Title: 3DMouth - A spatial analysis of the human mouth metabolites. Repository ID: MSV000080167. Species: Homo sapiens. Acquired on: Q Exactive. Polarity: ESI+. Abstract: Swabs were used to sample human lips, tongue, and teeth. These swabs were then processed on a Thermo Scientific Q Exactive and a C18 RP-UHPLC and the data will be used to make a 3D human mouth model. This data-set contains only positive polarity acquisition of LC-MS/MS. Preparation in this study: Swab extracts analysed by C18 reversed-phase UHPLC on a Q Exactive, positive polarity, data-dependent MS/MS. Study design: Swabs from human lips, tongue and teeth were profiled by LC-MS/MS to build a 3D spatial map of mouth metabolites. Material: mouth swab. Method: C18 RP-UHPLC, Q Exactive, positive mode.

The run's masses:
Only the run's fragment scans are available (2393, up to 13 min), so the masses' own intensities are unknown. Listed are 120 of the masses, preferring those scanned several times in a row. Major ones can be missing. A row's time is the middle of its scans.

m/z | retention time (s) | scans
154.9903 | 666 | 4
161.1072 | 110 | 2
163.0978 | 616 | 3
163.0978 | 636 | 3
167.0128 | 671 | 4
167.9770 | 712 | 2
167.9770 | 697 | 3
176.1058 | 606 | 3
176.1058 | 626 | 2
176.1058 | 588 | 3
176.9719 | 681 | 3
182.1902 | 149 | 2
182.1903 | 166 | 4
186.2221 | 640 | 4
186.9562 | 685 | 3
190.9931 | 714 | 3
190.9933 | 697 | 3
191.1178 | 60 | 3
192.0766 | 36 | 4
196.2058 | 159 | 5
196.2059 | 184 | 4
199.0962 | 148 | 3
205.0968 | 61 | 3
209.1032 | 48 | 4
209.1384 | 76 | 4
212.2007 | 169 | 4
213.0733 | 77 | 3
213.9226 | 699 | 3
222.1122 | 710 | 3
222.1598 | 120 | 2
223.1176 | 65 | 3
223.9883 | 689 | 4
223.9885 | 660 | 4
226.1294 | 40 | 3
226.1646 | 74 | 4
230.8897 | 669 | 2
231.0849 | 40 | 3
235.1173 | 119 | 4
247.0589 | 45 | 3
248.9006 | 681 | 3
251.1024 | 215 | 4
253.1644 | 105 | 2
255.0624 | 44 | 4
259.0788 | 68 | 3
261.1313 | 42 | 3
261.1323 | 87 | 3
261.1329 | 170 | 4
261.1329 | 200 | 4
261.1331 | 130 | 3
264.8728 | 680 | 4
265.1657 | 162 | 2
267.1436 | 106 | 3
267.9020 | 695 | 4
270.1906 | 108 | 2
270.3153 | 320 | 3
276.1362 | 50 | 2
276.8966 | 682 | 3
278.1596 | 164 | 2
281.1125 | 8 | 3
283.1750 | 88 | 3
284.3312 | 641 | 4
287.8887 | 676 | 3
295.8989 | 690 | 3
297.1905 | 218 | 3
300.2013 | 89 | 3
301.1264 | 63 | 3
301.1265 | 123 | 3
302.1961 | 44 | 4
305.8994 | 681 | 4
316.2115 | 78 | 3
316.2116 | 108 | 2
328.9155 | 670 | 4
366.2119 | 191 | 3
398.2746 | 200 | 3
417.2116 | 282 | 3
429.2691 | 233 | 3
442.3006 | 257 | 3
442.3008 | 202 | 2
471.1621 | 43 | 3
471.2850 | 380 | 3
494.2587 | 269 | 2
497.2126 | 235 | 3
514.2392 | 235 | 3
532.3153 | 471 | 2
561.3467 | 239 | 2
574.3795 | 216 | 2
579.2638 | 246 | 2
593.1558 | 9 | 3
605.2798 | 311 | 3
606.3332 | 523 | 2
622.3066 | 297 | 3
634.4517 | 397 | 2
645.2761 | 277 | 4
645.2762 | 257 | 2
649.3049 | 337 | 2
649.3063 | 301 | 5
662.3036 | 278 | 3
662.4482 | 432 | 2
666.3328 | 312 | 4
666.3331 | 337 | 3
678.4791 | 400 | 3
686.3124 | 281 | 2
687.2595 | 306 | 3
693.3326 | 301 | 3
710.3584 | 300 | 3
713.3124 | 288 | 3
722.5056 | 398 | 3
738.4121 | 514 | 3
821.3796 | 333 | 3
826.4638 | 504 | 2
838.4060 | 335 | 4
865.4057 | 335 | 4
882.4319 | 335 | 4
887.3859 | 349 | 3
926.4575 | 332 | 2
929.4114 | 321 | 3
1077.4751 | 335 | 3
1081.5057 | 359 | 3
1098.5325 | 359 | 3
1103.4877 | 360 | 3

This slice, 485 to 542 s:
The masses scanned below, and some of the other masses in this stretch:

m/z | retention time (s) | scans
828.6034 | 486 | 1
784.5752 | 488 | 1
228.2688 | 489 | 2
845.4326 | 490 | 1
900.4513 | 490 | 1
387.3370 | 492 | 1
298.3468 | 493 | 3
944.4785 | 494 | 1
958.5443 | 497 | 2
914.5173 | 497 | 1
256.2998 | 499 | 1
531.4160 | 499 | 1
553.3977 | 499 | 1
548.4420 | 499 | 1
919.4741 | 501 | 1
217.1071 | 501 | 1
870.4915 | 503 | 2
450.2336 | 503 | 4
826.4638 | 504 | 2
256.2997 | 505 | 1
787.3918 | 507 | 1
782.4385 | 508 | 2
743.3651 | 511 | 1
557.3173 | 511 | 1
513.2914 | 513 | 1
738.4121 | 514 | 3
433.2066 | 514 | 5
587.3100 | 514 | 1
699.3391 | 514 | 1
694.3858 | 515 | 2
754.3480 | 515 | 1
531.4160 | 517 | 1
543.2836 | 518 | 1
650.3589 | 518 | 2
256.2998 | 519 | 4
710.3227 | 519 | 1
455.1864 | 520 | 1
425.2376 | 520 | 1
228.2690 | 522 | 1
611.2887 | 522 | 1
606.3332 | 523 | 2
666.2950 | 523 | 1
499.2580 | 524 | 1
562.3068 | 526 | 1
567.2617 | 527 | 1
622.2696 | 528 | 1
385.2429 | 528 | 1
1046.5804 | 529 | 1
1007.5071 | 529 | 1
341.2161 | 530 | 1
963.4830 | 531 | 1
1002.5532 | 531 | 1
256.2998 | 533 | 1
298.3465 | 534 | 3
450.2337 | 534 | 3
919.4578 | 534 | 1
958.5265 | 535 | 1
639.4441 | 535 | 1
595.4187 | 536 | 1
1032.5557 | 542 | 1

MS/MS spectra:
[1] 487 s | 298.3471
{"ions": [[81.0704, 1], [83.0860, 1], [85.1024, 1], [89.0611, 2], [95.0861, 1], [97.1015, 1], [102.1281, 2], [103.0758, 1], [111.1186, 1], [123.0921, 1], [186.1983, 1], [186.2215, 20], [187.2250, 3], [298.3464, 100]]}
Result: Composition C20H44N+; not identified further. Likely class: Organonitrogen compounds.
Annotated peaks:
298.3464: precursor
186.2215: C12H28N+
102.1281: C6H16N+
97.1015: C7H13+
83.0860: C6H11+

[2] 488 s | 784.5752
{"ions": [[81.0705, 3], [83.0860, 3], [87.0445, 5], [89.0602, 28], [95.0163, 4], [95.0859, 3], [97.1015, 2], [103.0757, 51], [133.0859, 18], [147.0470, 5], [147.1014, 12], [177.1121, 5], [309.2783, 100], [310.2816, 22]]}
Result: C40H82NO13+; most likely C40H78O13 as [M+NH4]+. No structure assigned.
Candidates for C40H78O13 [M+NH4]+, with the chance of each:
CCCCCCCCC=CCCCCCCCC(=O)OCCOCCOCCOCCOCCOCCOCCOCCOCCOCCOCCO (in silico) 11%
not listed 89%
Annotated peaks:
309.2783: C20H37O2+
177.1121: C8H17O4+
147.1014: C7H15O3+
103.0757: C5H11O2+
89.0602: C4H9O2+
87.0445: C4H7O2+

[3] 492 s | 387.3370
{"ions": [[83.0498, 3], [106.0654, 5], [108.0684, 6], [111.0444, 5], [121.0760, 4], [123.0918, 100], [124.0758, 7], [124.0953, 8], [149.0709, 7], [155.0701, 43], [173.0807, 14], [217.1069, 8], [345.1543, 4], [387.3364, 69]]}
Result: C25H43N2O+; most likely C25H42N2O as [M+H]+. No structure assigned. Likely class: Benzene and substituted derivatives.
Annotated peaks:
387.3364: precursor
149.0709: C8H9N2O+
124.0758: C7H10NO+
123.0918: C7H11N2+
121.0760: C7H9N2+
106.0654: C7H8N+

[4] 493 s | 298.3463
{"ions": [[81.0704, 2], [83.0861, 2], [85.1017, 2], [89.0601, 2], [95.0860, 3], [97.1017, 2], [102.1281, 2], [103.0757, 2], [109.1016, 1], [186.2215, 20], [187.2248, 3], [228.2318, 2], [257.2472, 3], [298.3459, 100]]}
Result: Composition C20H44N+; not identified further. Likely class: Organonitrogen compounds.
Annotated peaks:
298.3459: precursor
186.2215: C12H28N+
102.1281: C6H16N+
97.1017: C7H13+
85.1017: C6H13+
83.0861: C6H11+

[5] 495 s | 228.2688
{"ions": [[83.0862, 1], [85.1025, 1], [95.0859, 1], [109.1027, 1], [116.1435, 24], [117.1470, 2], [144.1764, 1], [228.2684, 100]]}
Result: Composition C15H34N+; not identified further.
Annotated peaks:
228.2684: precursor
116.1435: C7H18N+
83.0862: C6H11+

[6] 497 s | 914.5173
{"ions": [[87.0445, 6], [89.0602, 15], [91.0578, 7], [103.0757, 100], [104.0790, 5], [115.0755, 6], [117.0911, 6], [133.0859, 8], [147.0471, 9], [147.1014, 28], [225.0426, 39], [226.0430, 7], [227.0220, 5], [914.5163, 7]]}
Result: By mass alone: 89.0602 C4H9O2+, 87.0445 C4H7O2+. No formula scored well. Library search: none.

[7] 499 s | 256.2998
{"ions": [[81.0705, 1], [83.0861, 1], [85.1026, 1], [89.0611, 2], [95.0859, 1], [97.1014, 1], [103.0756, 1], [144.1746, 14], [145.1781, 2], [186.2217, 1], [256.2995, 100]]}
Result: Composition C17H38N+; not identified further. Likely class: Organonitrogen compounds.
Annotated peaks:
256.2995: precursor
186.2217: C12H28N+
144.1746: C9H22N+
85.1026: C6H13+
83.0861: C6H11+

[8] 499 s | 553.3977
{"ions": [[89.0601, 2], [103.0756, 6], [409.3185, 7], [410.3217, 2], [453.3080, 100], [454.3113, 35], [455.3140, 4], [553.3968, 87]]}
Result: C32H54N2NaO4+; most likely C32H54N2O4 as [M+Na]+. No structure assigned. Another ion of the same compound would help confirm this.
Annotated peaks:
553.3968: precursor
453.3080: C26H42N2NaO3+
103.0756: C5H11O2+

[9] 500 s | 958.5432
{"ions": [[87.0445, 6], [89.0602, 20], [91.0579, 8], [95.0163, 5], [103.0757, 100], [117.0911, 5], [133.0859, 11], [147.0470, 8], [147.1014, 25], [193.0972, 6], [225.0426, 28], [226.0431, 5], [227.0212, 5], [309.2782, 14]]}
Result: By mass alone: 89.0602 C4H9O2+, 87.0445 C4H7O2+. No formula scored well. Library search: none.

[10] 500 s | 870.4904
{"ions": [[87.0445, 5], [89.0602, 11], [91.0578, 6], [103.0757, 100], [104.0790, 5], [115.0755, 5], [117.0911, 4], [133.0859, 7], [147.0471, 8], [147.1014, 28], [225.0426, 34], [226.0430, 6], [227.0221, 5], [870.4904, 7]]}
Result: By mass alone: 89.0602 C4H9O2+, 87.0445 C4H7O2+. No formula scored well. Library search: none.

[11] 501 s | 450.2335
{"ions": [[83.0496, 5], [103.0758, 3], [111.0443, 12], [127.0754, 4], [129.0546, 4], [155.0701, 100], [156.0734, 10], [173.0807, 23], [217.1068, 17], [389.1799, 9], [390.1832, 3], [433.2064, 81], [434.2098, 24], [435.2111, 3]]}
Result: Likely 1,4,7,14,17,20-hexaoxacyclohexacosane-8,13,21,26-tetrone, O=C1CCCCC(=O)OCCOCCOC(=O)CCCCC(=O)OCCOCCO1 (C20H32O10, [M+NH4]+).
Candidates for C20H32O10 [M+NH4]+, with the chance of each:
1,4,7,14,17,20-hexaoxacyclohexacosane-8,13,21,26-tetrone, O=C1CCCCC(=O)OCCOCCOC(=O)CCCCC(=O)OCCOCCO1 74%
not listed 26%
Annotated peaks:
433.2064: C20H33O10+
389.1799: C18H29O9+
217.1068: C10H17O5+
173.0807: C8H13O4+
129.0546: C6H9O3+
111.0443: C6H7O2+
83.0496: C5H7O+

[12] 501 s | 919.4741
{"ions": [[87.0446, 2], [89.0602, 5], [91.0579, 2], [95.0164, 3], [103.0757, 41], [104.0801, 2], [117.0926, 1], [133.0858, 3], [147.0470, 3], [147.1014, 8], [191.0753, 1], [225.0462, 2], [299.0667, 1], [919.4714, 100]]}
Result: By mass alone: 89.0602 C4H9O2+, 87.0446 C4H7O2+. No formula scored well. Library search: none.

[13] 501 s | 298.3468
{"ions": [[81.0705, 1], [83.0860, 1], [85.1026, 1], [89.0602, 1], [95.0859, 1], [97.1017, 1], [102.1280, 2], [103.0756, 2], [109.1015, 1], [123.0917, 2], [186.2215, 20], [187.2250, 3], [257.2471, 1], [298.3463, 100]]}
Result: Composition C20H44N+; not identified further. Likely class: Organonitrogen compounds.
Annotated peaks:
298.3463: precursor
186.2215: C12H28N+
102.1280: C6H16N+
97.1017: C7H13+
85.1026: C6H13+
83.0860: C6H11+

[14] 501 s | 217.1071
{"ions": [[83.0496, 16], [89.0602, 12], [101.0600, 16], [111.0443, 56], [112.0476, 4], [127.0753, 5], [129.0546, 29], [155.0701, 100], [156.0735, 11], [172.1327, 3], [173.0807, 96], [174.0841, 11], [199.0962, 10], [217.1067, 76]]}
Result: Composition C10H17O5+; not identified further.
Annotated peaks:
217.1067: precursor
199.0962: C10H15O4+
173.0807: C8H13O4+
129.0546: C6H9O3+
127.0753: C7H11O2+
111.0443: C6H7O2+
101.0600: C5H9O2+
89.0602: C4H9O2+
83.0496: C5H7O+

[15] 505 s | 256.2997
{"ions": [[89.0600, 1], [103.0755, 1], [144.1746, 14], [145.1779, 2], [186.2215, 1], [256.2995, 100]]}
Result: Composition C17H38N+; not identified further.
Annotated peaks:
256.2995: precursor
186.2215: C12H28N+
144.1746: C9H22N+

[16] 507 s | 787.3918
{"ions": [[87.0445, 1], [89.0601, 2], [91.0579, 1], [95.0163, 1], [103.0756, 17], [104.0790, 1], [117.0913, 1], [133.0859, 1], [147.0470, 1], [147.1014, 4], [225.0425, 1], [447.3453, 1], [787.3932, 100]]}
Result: By mass alone: 89.0601 C4H9O2+, 87.0445 C4H7O2+. No formula scored well. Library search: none.

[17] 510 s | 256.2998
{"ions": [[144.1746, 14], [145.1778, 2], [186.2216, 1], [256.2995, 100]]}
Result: Composition C17H38N+; not identified further.
Annotated peaks:
256.2995: precursor
186.2216: C12H28N+
144.1746: C9H22N+

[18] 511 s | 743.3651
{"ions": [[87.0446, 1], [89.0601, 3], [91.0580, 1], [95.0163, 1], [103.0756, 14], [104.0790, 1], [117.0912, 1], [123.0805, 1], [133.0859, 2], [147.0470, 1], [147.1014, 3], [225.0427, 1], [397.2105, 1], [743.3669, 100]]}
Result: By mass alone: 89.0601 C4H9O2+, 87.0446 C4H7O2+. Candidate ion formulas, none certain: C37H59O13S+ 0.13. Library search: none.

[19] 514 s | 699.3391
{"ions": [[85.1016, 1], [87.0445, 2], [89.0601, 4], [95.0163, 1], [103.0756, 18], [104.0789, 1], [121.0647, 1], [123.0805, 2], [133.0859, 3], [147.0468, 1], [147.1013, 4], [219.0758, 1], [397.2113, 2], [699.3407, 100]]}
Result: By mass alone: 89.0601 C4H9O2+, 87.0445 C4H7O2+. No formula scored well. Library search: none.

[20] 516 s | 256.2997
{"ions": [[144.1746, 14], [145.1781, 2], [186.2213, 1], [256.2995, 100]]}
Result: Composition C17H38N+; not identified further. Likely class: Organonitrogen compounds.
Annotated peaks:
256.2995: precursor
186.2213: C12H28N+
144.1746: C9H22N+

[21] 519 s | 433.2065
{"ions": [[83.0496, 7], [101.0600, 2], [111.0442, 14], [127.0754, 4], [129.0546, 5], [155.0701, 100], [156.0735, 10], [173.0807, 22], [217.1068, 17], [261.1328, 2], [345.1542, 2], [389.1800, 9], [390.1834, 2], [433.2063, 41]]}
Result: Tentatively 1,4,7,14,17,20-hexaoxacyclohexacosane-8,13,21,26-tetrone, O=C1CCCCC(=O)OCCOCCOC(=O)CCCCC(=O)OCCOCCO1 (C20H32O10, [M+H]+). Likely class: Carboxylic acids and derivatives.
Candidates for C20H32O10 [M+H]+, with the chance of each:
1,4,7,14,17,20-hexaoxacyclohexacosane-8,13,21,26-tetrone, O=C1CCCCC(=O)OCCOCCOC(=O)CCCCC(=O)OCCOCCO1 67%
not listed 33%
Annotated peaks:
433.2063: precursor
389.1800: C18H29O9+
217.1068: C10H17O5+
173.0807: C8H13O4+
129.0546: C6H9O3+
127.0754: C7H11O2+
111.0442: C6H7O2+
83.0496: C5H7O+

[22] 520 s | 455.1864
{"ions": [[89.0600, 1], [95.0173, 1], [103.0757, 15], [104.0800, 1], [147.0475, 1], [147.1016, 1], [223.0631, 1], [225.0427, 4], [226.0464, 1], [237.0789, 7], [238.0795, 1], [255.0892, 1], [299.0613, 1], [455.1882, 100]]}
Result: Tentatively 1,4,7,14,17,20-hexaoxacyclohexacosane-8,13,21,26-tetrone, O=C1CCCCC(=O)OCCOCCOC(=O)CCCCC(=O)OCCOCCO1 (C20H32O10, [M+Na]+). Likely class: Carboxylic acids and derivatives. Another ion of the same compound would help confirm this.
Annotated peaks:
455.1882: precursor
255.0892: C12H15O6+
147.1016: C7H15O3+
103.0757: C5H11O2+
89.0600: C4H9O2+

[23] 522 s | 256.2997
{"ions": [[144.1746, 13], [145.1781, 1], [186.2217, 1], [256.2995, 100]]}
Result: Composition C17H38N+; not identified further. Likely class: Organonitrogen compounds.
Annotated peaks:
256.2995: precursor
186.2217: C12H28N+
144.1746: C9H22N+

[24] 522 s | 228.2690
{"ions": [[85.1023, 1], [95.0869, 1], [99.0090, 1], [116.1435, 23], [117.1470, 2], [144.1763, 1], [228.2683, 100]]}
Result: Composition C15H34N+; not identified further. Likely class: Organonitrogen compounds.
Annotated peaks:
228.2683: precursor
116.1435: C7H18N+

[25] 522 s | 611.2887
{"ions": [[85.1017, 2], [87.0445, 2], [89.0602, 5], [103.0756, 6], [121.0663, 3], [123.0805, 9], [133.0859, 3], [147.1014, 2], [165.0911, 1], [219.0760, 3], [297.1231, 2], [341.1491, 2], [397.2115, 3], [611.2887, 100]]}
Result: By mass alone: 89.0602 C4H9O2+, 87.0445 C4H7O2+, 85.1017 C6H13+. No formula scored well. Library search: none.

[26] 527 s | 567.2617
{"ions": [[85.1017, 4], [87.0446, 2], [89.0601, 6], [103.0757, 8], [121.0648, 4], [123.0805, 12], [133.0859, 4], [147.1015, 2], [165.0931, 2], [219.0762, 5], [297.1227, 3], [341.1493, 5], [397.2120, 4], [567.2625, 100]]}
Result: By mass alone: 89.0601 C4H9O2+, 87.0446 C4H7O2+, 85.1017 C6H13+. No formula scored well. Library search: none.

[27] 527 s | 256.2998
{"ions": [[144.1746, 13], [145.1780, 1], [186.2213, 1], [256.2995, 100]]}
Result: Composition C17H38N+; not identified further. Likely class: Organonitrogen compounds.
Annotated peaks:
256.2995: precursor
186.2213: C12H28N+
144.1746: C9H22N+

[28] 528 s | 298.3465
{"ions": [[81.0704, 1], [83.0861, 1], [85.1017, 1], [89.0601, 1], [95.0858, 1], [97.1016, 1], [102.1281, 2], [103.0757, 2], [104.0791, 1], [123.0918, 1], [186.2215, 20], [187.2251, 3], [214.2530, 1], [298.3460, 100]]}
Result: Composition C20H44N+; not identified further. Likely class: Organonitrogen compounds.
Annotated peaks:
298.3460: precursor
186.2215: C12H28N+
102.1281: C6H16N+
83.0861: C6H11+

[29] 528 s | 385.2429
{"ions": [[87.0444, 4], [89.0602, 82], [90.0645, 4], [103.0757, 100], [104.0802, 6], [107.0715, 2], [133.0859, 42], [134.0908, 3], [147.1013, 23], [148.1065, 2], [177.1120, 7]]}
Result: Tentatively COCCOCCOCCOCCOCCOCCOCCOCCO or a related isomer (C17H36O9, [M+H]+). Likely class: Organooxygen compounds.
Candidates for C17H36O9 [M+H]+, with the chance of each:
COCCOCCOCCOCCOCCOCCOCCOCCO 39%
not listed 61%
Annotated peaks:
177.1120: C8H17O4+
147.1013: C7H15O3+
103.0757: C5H11O2+
89.0602: C4H9O2+
87.0444: C4H7O2+

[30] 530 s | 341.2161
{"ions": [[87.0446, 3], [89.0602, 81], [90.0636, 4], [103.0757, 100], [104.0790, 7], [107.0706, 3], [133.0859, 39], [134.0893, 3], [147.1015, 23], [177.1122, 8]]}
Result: Tentatively COCCOCCOCCOCCOCCOCCOCCO or a related isomer (C15H32O8, [M+H]+). Likely class: Organooxygen compounds.
Candidates for C15H32O8 [M+H]+, with the chance of each:
COCCOCCOCCOCCOCCOCCOCCO 41%
not listed 59%
Annotated peaks:
177.1122: C8H17O4+
147.1015: C7H15O3+
103.0757: C5H11O2+
89.0602: C4H9O2+

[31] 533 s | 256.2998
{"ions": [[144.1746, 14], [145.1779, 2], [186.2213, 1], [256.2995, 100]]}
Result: Composition C17H38N+; not identified further. Likely class: Organonitrogen compounds.
Annotated peaks:
256.2995: precursor
186.2213: C12H28N+
144.1746: C9H22N+

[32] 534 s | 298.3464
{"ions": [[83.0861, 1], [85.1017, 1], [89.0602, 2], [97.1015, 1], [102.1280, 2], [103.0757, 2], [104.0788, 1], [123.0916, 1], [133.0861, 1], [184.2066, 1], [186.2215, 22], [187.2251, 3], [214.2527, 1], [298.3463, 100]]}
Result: Composition C20H44N+; not identified further. Likely class: Organonitrogen compounds.
Annotated peaks:
298.3463: precursor
186.2215: C12H28N+
102.1280: C6H16N+

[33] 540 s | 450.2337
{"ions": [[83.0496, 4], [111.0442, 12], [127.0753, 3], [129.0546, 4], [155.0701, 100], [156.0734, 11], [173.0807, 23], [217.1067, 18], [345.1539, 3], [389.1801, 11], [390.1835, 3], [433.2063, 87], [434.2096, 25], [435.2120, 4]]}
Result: Likely 1,4,7,14,17,20-hexaoxacyclohexacosane-8,13,21,26-tetrone, O=C1CCCCC(=O)OCCOCCOC(=O)CCCCC(=O)OCCOCCO1 (C20H32O10, [M+NH4]+). Likely class: Carboxylic acids and derivatives.
Candidates for C20H32O10 [M+NH4]+, with the chance of each:
1,4,7,14,17,20-hexaoxacyclohexacosane-8,13,21,26-tetrone, O=C1CCCCC(=O)OCCOCCOC(=O)CCCCC(=O)OCCOCCO1 74%
not listed 26%
Annotated peaks:
433.2063: C20H33O10+
389.1801: C18H29O9+
217.1067: C10H17O5+
173.0807: C8H13O4+
129.0546: C6H9O3+
111.0442: C6H7O2+
83.0496: C5H7O+

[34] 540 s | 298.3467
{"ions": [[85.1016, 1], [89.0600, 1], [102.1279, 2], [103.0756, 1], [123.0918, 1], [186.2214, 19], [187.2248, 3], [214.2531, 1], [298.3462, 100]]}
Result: Composition C20H44N+; not identified further. Likely class: Organonitrogen compounds.
Annotated peaks:
298.3462: precursor
186.2214: C12H28N+
102.1279: C6H16N+

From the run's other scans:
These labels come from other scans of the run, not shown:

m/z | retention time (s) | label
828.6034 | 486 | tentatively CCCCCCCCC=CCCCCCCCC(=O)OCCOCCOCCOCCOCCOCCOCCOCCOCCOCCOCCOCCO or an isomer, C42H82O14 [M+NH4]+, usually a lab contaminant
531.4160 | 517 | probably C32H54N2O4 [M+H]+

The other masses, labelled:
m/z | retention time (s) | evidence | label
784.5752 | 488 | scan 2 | probably C40H78O13 [M+NH4]+
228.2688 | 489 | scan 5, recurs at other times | C15H34N+ (perhaps background, or a peak's tail)
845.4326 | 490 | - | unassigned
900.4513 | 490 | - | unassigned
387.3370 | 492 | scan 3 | probably C25H42N2O [M+H]+
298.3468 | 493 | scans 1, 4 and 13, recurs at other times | C20H44N+ (perhaps background, or a peak's tail)
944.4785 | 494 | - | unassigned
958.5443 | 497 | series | probably a PEG-type polymer or detergent, one of a series 44.026 Da apart in neutral mass
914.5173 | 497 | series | probably a PEG-type polymer or detergent, one of a series 44.026 Da apart in neutral mass
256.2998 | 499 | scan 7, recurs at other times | C17H38N+ (perhaps background, or a peak's tail)
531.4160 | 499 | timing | probably [M+H]+ of the molecule that gives 553.3977 (C32H54N2O4)
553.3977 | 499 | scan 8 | probably C32H54N2O4 [M+Na]+
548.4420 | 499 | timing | probably [M+NH4]+ of the molecule that gives 553.3977 (C32H54N2O4)
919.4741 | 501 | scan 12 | unassigned
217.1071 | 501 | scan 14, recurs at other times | C10H17O5+ (perhaps background, or a peak's tail)
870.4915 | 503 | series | probably a PEG-type polymer or detergent, one of a series 44.026 Da apart in neutral mass
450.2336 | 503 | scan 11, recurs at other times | likely 1,4,7,14,17,20-hexaoxacyclohexacosane-8,13,21,26-tetrone, C20H32O10 [M+NH4]+, usually a lab contaminant (perhaps background, or a peak's tail)
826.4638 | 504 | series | probably a PEG-type polymer or detergent, one of a series 44.026 Da apart in neutral mass
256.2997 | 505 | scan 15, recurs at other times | C17H38N+ (perhaps background, or a peak's tail)
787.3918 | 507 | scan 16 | unassigned
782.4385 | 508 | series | probably a PEG-type polymer or detergent, one of a series 44.026 Da apart in neutral mass
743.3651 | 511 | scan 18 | unassigned
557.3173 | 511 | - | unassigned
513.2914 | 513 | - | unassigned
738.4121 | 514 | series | probably a PEG-type polymer or detergent, one of a series 44.026 Da apart in neutral mass
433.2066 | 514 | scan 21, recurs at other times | tentatively 1,4,7,14,17,20-hexaoxacyclohexacosane-8,13,21,26-tetrone, C20H32O10 [M+H]+, usually a lab contaminant (perhaps background, or a peak's tail)
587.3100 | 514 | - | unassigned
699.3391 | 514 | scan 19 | unassigned
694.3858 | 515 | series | probably a PEG-type polymer or detergent, one of a series 44.026 Da apart in neutral mass
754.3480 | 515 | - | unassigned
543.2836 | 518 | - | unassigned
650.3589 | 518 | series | probably a PEG-type polymer or detergent, one of a series 44.026 Da apart in neutral mass
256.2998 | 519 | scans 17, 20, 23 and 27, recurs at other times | C17H38N+ (perhaps background, or a peak's tail)
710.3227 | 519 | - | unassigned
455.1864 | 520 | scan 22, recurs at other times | tentatively 1,4,7,14,17,20-hexaoxacyclohexacosane-8,13,21,26-tetrone, C20H32O10 [M+Na]+, usually a lab contaminant (perhaps background, or a peak's tail)
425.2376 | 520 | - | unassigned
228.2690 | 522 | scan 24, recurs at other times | C15H34N+ (perhaps background, or a peak's tail)
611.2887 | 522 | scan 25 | unassigned
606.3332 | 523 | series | probably a PEG-type polymer or detergent, one of a series 44.026 Da apart in neutral mass
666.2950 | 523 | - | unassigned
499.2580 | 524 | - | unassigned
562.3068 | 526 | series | probably a PEG-type polymer or detergent, one of a series 44.026 Da apart in neutral mass
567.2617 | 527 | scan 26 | unassigned
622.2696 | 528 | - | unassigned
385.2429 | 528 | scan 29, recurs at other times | tentatively COCCOCCOCCOCCOCCOCCOCCOCCO or an isomer, C17H36O9 [M+H]+, usually a lab contaminant (perhaps background, or a peak's tail)
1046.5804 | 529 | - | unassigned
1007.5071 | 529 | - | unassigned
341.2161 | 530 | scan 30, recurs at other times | tentatively COCCOCCOCCOCCOCCOCCOCCO or an isomer, C15H32O8 [M+H]+, usually a lab contaminant (perhaps background, or a peak's tail)
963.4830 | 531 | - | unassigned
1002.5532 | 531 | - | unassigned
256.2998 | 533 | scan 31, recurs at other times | C17H38N+ (perhaps background, or a peak's tail)
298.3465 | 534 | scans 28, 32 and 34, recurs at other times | C20H44N+ (perhaps background, or a peak's tail)
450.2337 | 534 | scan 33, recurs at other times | likely 1,4,7,14,17,20-hexaoxacyclohexacosane-8,13,21,26-tetrone, C20H32O10 [M+NH4]+, usually a lab contaminant (perhaps background, or a peak's tail)
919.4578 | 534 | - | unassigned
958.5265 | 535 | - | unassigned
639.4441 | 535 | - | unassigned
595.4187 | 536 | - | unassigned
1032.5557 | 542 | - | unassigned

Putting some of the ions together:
- At 499 s, 3 masses probably come from one molecule, C32H54N2O4: 553.3977 [M+Na]+, 531.4160 [M+H]+ and 548.4420 [M+NH4]+.